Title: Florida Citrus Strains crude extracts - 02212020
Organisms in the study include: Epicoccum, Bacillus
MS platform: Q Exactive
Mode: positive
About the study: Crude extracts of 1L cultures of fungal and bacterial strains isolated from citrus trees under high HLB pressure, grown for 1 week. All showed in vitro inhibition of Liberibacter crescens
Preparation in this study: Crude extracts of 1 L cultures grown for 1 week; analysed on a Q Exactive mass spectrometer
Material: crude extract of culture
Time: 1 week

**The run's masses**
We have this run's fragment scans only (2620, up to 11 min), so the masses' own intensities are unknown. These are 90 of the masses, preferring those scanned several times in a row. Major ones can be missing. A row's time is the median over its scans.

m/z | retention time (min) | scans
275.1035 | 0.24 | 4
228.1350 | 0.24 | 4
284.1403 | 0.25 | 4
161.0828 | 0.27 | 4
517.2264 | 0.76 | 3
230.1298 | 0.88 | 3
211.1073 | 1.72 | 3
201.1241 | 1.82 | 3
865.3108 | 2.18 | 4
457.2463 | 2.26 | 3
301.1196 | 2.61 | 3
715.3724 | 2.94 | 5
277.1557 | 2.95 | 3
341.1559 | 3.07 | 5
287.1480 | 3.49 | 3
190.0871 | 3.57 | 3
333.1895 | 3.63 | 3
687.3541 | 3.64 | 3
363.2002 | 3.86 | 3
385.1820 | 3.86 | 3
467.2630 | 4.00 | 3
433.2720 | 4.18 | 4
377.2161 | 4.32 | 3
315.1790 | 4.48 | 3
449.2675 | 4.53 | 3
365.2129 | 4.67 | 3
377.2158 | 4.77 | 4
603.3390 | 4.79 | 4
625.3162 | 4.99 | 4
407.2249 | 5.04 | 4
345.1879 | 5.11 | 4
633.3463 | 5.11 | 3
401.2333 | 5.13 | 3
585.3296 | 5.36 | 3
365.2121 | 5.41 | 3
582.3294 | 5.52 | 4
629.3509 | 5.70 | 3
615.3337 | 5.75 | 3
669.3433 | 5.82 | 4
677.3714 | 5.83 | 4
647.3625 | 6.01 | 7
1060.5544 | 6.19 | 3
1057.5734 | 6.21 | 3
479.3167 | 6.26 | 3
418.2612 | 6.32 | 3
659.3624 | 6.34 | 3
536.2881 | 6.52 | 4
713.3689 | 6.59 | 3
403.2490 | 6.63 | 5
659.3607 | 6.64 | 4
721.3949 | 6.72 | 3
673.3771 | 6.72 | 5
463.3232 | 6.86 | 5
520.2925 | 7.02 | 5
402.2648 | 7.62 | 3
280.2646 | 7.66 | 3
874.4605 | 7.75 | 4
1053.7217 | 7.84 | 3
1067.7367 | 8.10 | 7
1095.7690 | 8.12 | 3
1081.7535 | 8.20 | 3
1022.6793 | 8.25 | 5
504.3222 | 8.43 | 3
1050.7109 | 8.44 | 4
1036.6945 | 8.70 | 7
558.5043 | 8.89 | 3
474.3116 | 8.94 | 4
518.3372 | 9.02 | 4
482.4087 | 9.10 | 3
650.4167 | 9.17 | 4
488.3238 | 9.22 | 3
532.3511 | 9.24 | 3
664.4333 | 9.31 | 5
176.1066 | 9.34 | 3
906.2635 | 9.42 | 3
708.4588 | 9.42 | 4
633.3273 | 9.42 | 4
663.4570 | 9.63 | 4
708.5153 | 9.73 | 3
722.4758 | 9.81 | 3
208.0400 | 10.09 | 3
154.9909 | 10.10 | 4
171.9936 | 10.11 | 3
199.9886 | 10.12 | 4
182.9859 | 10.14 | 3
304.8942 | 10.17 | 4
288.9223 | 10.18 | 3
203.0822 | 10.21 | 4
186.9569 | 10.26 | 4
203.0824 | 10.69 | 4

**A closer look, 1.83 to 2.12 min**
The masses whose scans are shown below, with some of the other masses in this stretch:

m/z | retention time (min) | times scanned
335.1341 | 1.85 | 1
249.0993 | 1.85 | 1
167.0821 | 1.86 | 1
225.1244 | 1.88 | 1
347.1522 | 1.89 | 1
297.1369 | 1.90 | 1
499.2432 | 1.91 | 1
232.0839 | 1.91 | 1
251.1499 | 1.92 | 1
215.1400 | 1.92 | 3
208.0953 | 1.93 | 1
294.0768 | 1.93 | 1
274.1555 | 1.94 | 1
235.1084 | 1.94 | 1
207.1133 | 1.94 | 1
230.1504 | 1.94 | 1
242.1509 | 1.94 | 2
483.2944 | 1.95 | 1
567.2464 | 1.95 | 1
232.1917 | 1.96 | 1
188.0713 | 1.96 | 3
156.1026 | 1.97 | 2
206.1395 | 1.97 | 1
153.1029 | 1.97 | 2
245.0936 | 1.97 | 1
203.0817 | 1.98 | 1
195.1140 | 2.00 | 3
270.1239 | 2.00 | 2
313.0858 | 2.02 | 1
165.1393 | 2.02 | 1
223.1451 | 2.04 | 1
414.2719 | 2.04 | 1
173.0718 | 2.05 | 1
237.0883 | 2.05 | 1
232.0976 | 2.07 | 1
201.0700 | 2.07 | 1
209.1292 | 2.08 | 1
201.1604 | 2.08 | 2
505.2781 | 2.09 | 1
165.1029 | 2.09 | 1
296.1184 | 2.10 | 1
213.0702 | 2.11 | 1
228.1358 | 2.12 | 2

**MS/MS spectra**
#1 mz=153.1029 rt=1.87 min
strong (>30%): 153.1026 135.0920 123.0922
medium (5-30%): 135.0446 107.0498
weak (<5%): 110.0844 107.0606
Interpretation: C8H13N2O+; most likely C8H12N2O as [M+H]+. No structure assigned. Confidence 0.94.
Peaks:
  153.1026 C8H13N2O+ precursor
  135.0920 C8H11N2+ loss of H2O
  123.0922 C7H11N2+ loss of CH2O
  107.0606 C6H7N2+ loss of C2H6O
  107.0498 C7H7O+ loss of CH6N2

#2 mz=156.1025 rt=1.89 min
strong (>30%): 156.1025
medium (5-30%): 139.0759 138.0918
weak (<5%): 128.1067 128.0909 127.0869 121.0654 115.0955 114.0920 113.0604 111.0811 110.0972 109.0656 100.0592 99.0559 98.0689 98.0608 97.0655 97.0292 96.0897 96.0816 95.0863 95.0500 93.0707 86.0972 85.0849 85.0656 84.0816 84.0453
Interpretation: C8H14NO2+; most likely C8H13NO2 as [M+H]+. No structure assigned. Confidence 0.94.
Peaks:
  156.1025 C8H14NO2+ precursor
  139.0759 C8H11O2+ loss of NH3
  138.0918 C8H12NO+ loss of H2O
  128.1067 C7H14NO+ loss of CO
  121.0654 C8H9O+ loss of H2O + NH3
  114.0920 C6H12NO+ loss of C2H2O
  113.0604 C6H9O2+ loss of C2H5N
  111.0811 C7H11O+ loss of CH3NO
  110.0972 C7H12N+ loss of CH2O2
  109.0656 C7H9O+ loss of CH5NO
  98.0608 C5H8NO+ loss of C3H6O
  97.0655 C6H9O+ loss of C2H5NO
  97.0292 C5H5O2+ loss of C3H9N
  96.0816 C6H10N+ loss of C2H4O2
  95.0863 C7H11+ loss of CH3NO2
  95.0500 C6H7O+ loss of C2H7NO
  93.0707 C7H9+ loss of CH5NO2
  85.0656 C5H9O+ loss of C3H5NO

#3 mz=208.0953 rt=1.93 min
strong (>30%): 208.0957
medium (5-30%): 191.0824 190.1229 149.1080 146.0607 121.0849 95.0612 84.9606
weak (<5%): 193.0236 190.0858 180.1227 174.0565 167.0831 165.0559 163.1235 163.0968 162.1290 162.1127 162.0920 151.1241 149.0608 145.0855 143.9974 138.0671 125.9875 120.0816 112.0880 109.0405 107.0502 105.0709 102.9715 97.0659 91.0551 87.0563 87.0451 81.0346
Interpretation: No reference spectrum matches. Formula: undetermined. Neutral losses: H2O to 190.0858. Fragments with one fitting formula: 138.0671 C6H8N3O+, 87.0563 C3H7N2O+, 87.0451 C4H7O2+.

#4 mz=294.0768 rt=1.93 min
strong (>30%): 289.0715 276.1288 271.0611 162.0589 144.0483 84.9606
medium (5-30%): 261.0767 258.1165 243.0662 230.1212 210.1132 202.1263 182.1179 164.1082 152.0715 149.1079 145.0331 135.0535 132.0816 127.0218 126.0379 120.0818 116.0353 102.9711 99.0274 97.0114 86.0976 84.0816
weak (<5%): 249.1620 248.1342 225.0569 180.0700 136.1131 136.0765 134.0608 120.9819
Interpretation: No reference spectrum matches. Formula: undetermined. Fragments with one fitting formula: 152.0715 C8H10NO2+, 149.1079 C9H13N2+, 120.0818 C8H10N+, 116.0353 C4H6NO3+, 84.0816 C5H10N+.

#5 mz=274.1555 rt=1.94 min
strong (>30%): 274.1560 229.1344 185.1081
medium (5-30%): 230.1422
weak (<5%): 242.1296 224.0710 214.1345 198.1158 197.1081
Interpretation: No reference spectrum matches. Tentative formulas, best first: C15H20N3O2+ 0.57. The first would be C15H19N3O2 as [M+H]+. Assuming C15H20N3O2+: fragments: 229.1344 C14H17N2O+, 197.1081 C13H13N2+, 185.1081 C12H13N2+. Neutral losses: CH3NO to 229.1344.

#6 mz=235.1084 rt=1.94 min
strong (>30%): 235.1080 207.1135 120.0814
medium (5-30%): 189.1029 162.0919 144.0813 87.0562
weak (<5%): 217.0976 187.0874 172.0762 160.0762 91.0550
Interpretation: [M+H]+ of C12H14N2O3; a weak lead is CYCLO(-PHE-SER), O=C1NC(Cc2ccccc2)C(=O)NC1CO or something close to it. Confidence 0.62. Class: Carboxylic acids and derivatives.
Peaks:
  235.1080 C12H15N2O3+ precursor
  207.1135 C11H15N2O2+ loss of CO
  189.1029 C11H13N2O+ loss of CH2O2
  162.0919 C10H12NO+ loss of C2H3NO2
  160.0762 C10H10NO+ loss of C2H5NO2
  144.0813 C10H10N+ loss of C2H5NO3
  120.0814 C8H10N+ loss of C4H5NO3
  91.0550 C7H7+ loss of C5H8N2O3
  87.0562 C3H7N2O+ loss of C9H8O2

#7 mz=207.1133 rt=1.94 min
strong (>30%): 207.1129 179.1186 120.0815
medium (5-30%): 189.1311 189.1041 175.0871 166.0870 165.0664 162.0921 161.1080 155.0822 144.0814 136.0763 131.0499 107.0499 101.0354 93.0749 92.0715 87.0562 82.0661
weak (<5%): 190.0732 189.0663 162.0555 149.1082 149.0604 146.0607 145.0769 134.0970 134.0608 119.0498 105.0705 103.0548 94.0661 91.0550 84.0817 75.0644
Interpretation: Composition C11H15N2O2+; not identified further. May be an in-source fragment. Confidence 0.90.
Peaks:
  207.1129 C11H15N2O2+ precursor
  189.1041 C11H13N2O+ loss of H2O
  179.1186 C10H15N2O+ loss of CO
  175.0871 C10H11N2O+ loss of CH4O
  166.0870 C9H12NO2+ loss of C2H3N
  165.0664 C8H9N2O2+ loss of C3H6
  162.0921 C10H12NO+ loss of CH3NO
  161.1080 C10H13N2+ loss of CH2O2
  155.0822 C7H11N2O2+ loss of C4H4
  149.0604 C9H9O2+ loss of C2H6N2
  146.0607 C9H8NO+ loss of C2H7NO
  144.0814 C10H10N+ loss of CH5NO2
  136.0763 C8H10NO+ loss of C3H5NO
  134.0970 C9H12N+ loss of C2H3NO2
  134.0608 C8H8NO+ loss of C3H7NO
  131.0499 C9H7O+ loss of C2H8N2O
  120.0815 C8H10N+ loss of C3H5NO2
  119.0498 C8H7O+ loss of C3H8N2O
  107.0499 C7H7O+ loss of C4H8N2O
  105.0705 C8H9+ loss of C3H6N2O2
  103.0548 C8H7+ loss of C3H8N2O2
  101.0354 C3H5N2O2+ loss of C8H10
  92.0715 C3H10NO2+ loss of C8H5N
  91.0550 C7H7+ loss of C4H8N2O2
  87.0562 C3H7N2O+ loss of C8H8O
  82.0661 C5H8N+ loss of C6H7NO2

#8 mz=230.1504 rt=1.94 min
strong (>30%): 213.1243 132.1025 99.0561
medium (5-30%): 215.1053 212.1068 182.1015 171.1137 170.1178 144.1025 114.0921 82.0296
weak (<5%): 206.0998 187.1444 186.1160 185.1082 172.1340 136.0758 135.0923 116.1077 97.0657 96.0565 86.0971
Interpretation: Ion formula probably C10H20N3O3+. Confidence 0.67.
Peaks:
  213.1243 C10H17N2O3+ loss of NH3
  171.1137 C8H15N2O2+ loss of C2H5NO
  170.1178 C9H16NO2+ loss of CH4N2O
  144.1025 C7H14NO2+ loss of C3H6N2O
  132.1025 C6H14NO2+ loss of C4H6N2O
  116.1077 C6H14NO+ loss of C4H6N2O2
  114.0921 C6H12NO+ loss of C4H8N2O2
  99.0561 C4H7N2O+ loss of C6H13NO2
  96.0565 C4H6N3+ loss of C6H14O3
  82.0296 C4H4NO+ loss of C6H16N2O2

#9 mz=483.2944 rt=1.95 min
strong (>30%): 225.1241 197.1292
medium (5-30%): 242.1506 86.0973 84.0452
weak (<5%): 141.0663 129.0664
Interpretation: Ion formula probably C22H39N6O6+. Confidence 0.78.
Peaks:
  242.1506 C11H20N3O3+
  225.1241 C11H17N2O3+
  197.1292 C10H17N2O2+
  141.0663 C6H9N2O2+
  129.0664 C5H9N2O2+
  86.0973 C5H12N+
  84.0452 C4H6NO+

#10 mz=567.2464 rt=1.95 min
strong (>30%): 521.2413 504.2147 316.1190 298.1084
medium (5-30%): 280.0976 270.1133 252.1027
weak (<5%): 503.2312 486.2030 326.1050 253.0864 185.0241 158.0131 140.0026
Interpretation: Ion formula probably C29H35N4O8+. Confidence 0.51.
Peaks:
  521.2413 C28H33N4O6+ loss of CH2O2
  504.2147 C28H30N3O6+ loss of CH5NO2
  503.2312 C28H31N4O5+ loss of CH2O2 + H2O
  316.1190 C17H18NO5+
  298.1084 C17H16NO4+
  280.0976 C17H14NO3+
  270.1133 C16H16NO3+
  252.1027 C16H14NO2+

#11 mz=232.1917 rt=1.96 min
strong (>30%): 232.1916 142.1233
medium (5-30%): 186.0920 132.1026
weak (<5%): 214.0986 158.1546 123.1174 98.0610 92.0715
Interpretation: C12H26NO3+; most likely C12H25NO3 as [M+H]+. No structure assigned. Confidence 0.84.
Peaks:
  232.1916 C12H26NO3+ precursor
  158.1546 C9H20NO+ loss of C3H6O2
  142.1233 C8H16NO+ loss of C4H10O2
  132.1026 C6H14NO2+ loss of C6H12O

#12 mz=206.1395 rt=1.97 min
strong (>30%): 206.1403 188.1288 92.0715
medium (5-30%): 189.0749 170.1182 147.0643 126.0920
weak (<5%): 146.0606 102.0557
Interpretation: C9H20NO4+; most likely C9H19NO4 as [M+H]+. No structure assigned. Confidence 0.99.
Peaks:
  206.1403 C9H20NO4+ precursor
  188.1288 C9H18NO3+ loss of H2O
  170.1182 C9H16NO2+ loss of 2 H2O
  126.0920 C7H12NO+
  92.0715 C3H10NO2+ loss of C6H10O2

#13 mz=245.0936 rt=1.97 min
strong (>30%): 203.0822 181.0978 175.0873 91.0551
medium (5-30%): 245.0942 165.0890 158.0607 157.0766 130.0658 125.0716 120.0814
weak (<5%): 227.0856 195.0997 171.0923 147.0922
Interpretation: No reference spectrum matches. Tentative formulas, best first: C13H13N2O3+ 0.89. The first would be C13H12N2O3 as [M+H]+. Assuming C13H13N2O3+: peaks explained: 203.0822 C11H11N2O2+, 175.0873 C10H11N2O+, 158.0607 C10H8NO+, 157.0766 C10H9N2+, 147.0922 C9H11N2+, 130.0658 C9H8N+, 125.0716 C6H9N2O+, 120.0814 C8H10N+, 91.0551 C7H7+. Neutral losses: C2H2O to 203.0822.

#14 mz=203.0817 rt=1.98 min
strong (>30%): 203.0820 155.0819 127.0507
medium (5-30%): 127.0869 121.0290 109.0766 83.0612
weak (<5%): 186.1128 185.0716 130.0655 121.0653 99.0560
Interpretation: C11H11N2O2+; most likely C11H10N2O2 as [M+H]+. No structure assigned. Confidence 0.83.
Structure candidates for C11H10N2O2 [M+H]+, most likely first:
  (4-hydroxyphenyl)-(1-methylimidazol-2-yl)methanone, Cn1ccnc1C(=O)c1ccc(O)cc1: 0.19
  3-(furan-2-yl)-1-(1-methylimidazol-2-yl)prop-2-en-1-one, Cn1ccnc1C(=O)C=Cc1ccco1: 0.09
  Cn1ccnc1C(=O)c1ccccc1O (in silico): 0.04
  something else: 0.68
Peaks:
  203.0820 C11H11N2O2+ precursor
  127.0507 C5H7N2O2+ loss of C6H4
  121.0653 C8H9O+ loss of C3H2N2O
  121.0290 C7H5O2+ loss of C4H6N2
  83.0612 C4H7N2+ loss of C7H4O2

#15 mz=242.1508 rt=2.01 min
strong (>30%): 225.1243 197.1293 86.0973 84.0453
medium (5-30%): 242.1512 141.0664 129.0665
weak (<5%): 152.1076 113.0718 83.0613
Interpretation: Composition C11H20N3O3+; not identified further. Confidence 1.00. Class: Carboxylic acids and derivatives.
Peaks:
  242.1512 C11H20N3O3+ precursor
  225.1243 C11H17N2O3+ loss of NH3
  197.1293 C10H17N2O2+ loss of CH3NO
  141.0664 C6H9N2O2+ loss of C5H11NO
  129.0665 C5H9N2O2+ loss of C6H11NO
  86.0973 C5H12N+ loss of C6H8N2O3
  84.0453 C4H6NO+ loss of C7H14N2O2

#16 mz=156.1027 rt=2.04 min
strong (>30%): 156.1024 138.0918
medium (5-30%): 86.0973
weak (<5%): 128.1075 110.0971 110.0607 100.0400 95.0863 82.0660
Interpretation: C8H14NO2+; most likely C8H13NO2 as [M+H]+. No structure assigned. Confidence 0.79.
Peaks:
  156.1024 C8H14NO2+ precursor
  138.0918 C8H12NO+ loss of H2O
  128.1075 C7H14NO+ loss of CO
  110.0971 C7H12N+ loss of CH2O2
  110.0607 C6H8NO+ loss of C2H6O
  95.0863 C7H11+ loss of CH3NO2
  86.0973 C5H12N+ loss of C3H2O2

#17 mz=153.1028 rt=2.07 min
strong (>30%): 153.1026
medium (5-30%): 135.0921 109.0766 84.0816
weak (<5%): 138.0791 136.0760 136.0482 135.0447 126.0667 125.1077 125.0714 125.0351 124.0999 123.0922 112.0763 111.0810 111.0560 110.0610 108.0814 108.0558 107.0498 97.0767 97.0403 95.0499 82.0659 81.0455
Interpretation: C8H13N2O+; most likely C8H12N2O as [M+H]+. No structure assigned. Confidence 0.85.
Structure candidates for C8H12N2O [M+H]+, most likely first:
  2-isopropyl-3-methoxypyrazine, COc1nccnc1C(C)C: 0.12
  something else: 0.88
Peaks:
  153.1026 C8H13N2O+ precursor
  138.0791 C7H10N2O+•
  136.0760 C8H10NO+ loss of NH3
  135.0921 C8H11N2+ loss of H2O
  125.1077 C7H13N2+ loss of CO
  125.0714 C6H9N2O+ loss of C2H4
  123.0922 C7H11N2+ loss of CH2O
  112.0763 C6H10NO+ loss of C2H3N
  111.0560 C5H7N2O+ loss of C3H6
  109.0766 C6H9N2+ loss of C2H4O
  108.0814 C7H10N+ loss of CH3NO
  107.0498 C7H7O+ loss of CH6N2
  97.0767 C5H9N2+ loss of C3H4O
  97.0403 C4H5N2O+ loss of C4H8
  95.0499 C6H7O+ loss of C2H6N2
  84.0816 C5H10N+ loss of C3H3NO

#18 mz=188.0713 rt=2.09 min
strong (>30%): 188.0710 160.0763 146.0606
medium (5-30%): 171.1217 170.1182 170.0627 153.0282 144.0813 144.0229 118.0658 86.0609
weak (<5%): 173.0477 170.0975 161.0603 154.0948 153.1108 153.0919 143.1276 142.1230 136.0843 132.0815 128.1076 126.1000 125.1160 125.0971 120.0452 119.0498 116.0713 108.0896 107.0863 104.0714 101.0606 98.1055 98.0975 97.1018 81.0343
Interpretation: Composition C11H10NO2+; not identified further. May be an in-source fragment. Confidence 1.00.
Peaks:
  188.0710 C11H10NO2+ precursor
  161.0603 C10H9O2+ loss of HCN
  160.0763 C10H10NO+ loss of CO
  146.0606 C9H8NO+ loss of C2H2O
  144.0813 C10H10N+ loss of CO2
  132.0815 C9H10N+ loss of C2O2
  120.0452 C7H6NO+ loss of C4H4O
  119.0498 C8H7O+ loss of C3H3NO
  118.0658 C8H8N+ loss of C3H2O2

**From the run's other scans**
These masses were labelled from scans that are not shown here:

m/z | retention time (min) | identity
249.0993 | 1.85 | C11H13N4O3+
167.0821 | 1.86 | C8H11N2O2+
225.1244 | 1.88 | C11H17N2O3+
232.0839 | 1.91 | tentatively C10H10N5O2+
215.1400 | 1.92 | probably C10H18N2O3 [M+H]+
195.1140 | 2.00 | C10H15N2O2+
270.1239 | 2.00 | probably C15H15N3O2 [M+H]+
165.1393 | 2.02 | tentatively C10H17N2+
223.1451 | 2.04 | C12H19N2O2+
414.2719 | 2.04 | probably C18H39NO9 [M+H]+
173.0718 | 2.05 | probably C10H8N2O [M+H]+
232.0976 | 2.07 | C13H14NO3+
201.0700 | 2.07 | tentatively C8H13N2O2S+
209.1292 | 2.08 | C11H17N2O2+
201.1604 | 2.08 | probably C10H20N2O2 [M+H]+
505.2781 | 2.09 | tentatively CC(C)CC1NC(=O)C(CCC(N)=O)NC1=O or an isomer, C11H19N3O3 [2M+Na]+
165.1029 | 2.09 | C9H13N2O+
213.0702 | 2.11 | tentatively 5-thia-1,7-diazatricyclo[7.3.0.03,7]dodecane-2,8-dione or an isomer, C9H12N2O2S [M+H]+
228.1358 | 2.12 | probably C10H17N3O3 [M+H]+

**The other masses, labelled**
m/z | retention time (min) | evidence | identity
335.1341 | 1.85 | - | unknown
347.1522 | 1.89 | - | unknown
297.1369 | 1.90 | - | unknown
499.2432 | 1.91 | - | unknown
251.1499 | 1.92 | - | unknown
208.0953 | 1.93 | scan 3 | unknown
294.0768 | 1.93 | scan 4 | unknown
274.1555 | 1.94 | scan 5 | unknown
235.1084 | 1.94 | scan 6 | tentatively CYCLO(-PHE-SER) or an isomer, C12H14N2O3 [M+H]+
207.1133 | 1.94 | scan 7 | C11H15N2O2+
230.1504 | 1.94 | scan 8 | tentatively C10H20N3O3+
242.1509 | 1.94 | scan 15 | C11H20N3O3+
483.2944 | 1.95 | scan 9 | tentatively C22H39N6O6+
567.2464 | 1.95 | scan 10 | tentatively C29H35N4O8+
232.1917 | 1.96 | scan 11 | probably C12H25NO3 [M+H]+
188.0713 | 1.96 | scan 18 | C11H10NO2+
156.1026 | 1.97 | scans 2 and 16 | probably C8H13NO2 [M+H]+
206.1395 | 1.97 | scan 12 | probably C9H19NO4 [M+H]+
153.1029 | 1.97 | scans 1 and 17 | probably C8H12N2O [M+H]+
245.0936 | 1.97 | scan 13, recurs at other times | unknown (perhaps background, or a peak's tail)
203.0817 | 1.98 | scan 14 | probably C11H10N2O2 [M+H]+
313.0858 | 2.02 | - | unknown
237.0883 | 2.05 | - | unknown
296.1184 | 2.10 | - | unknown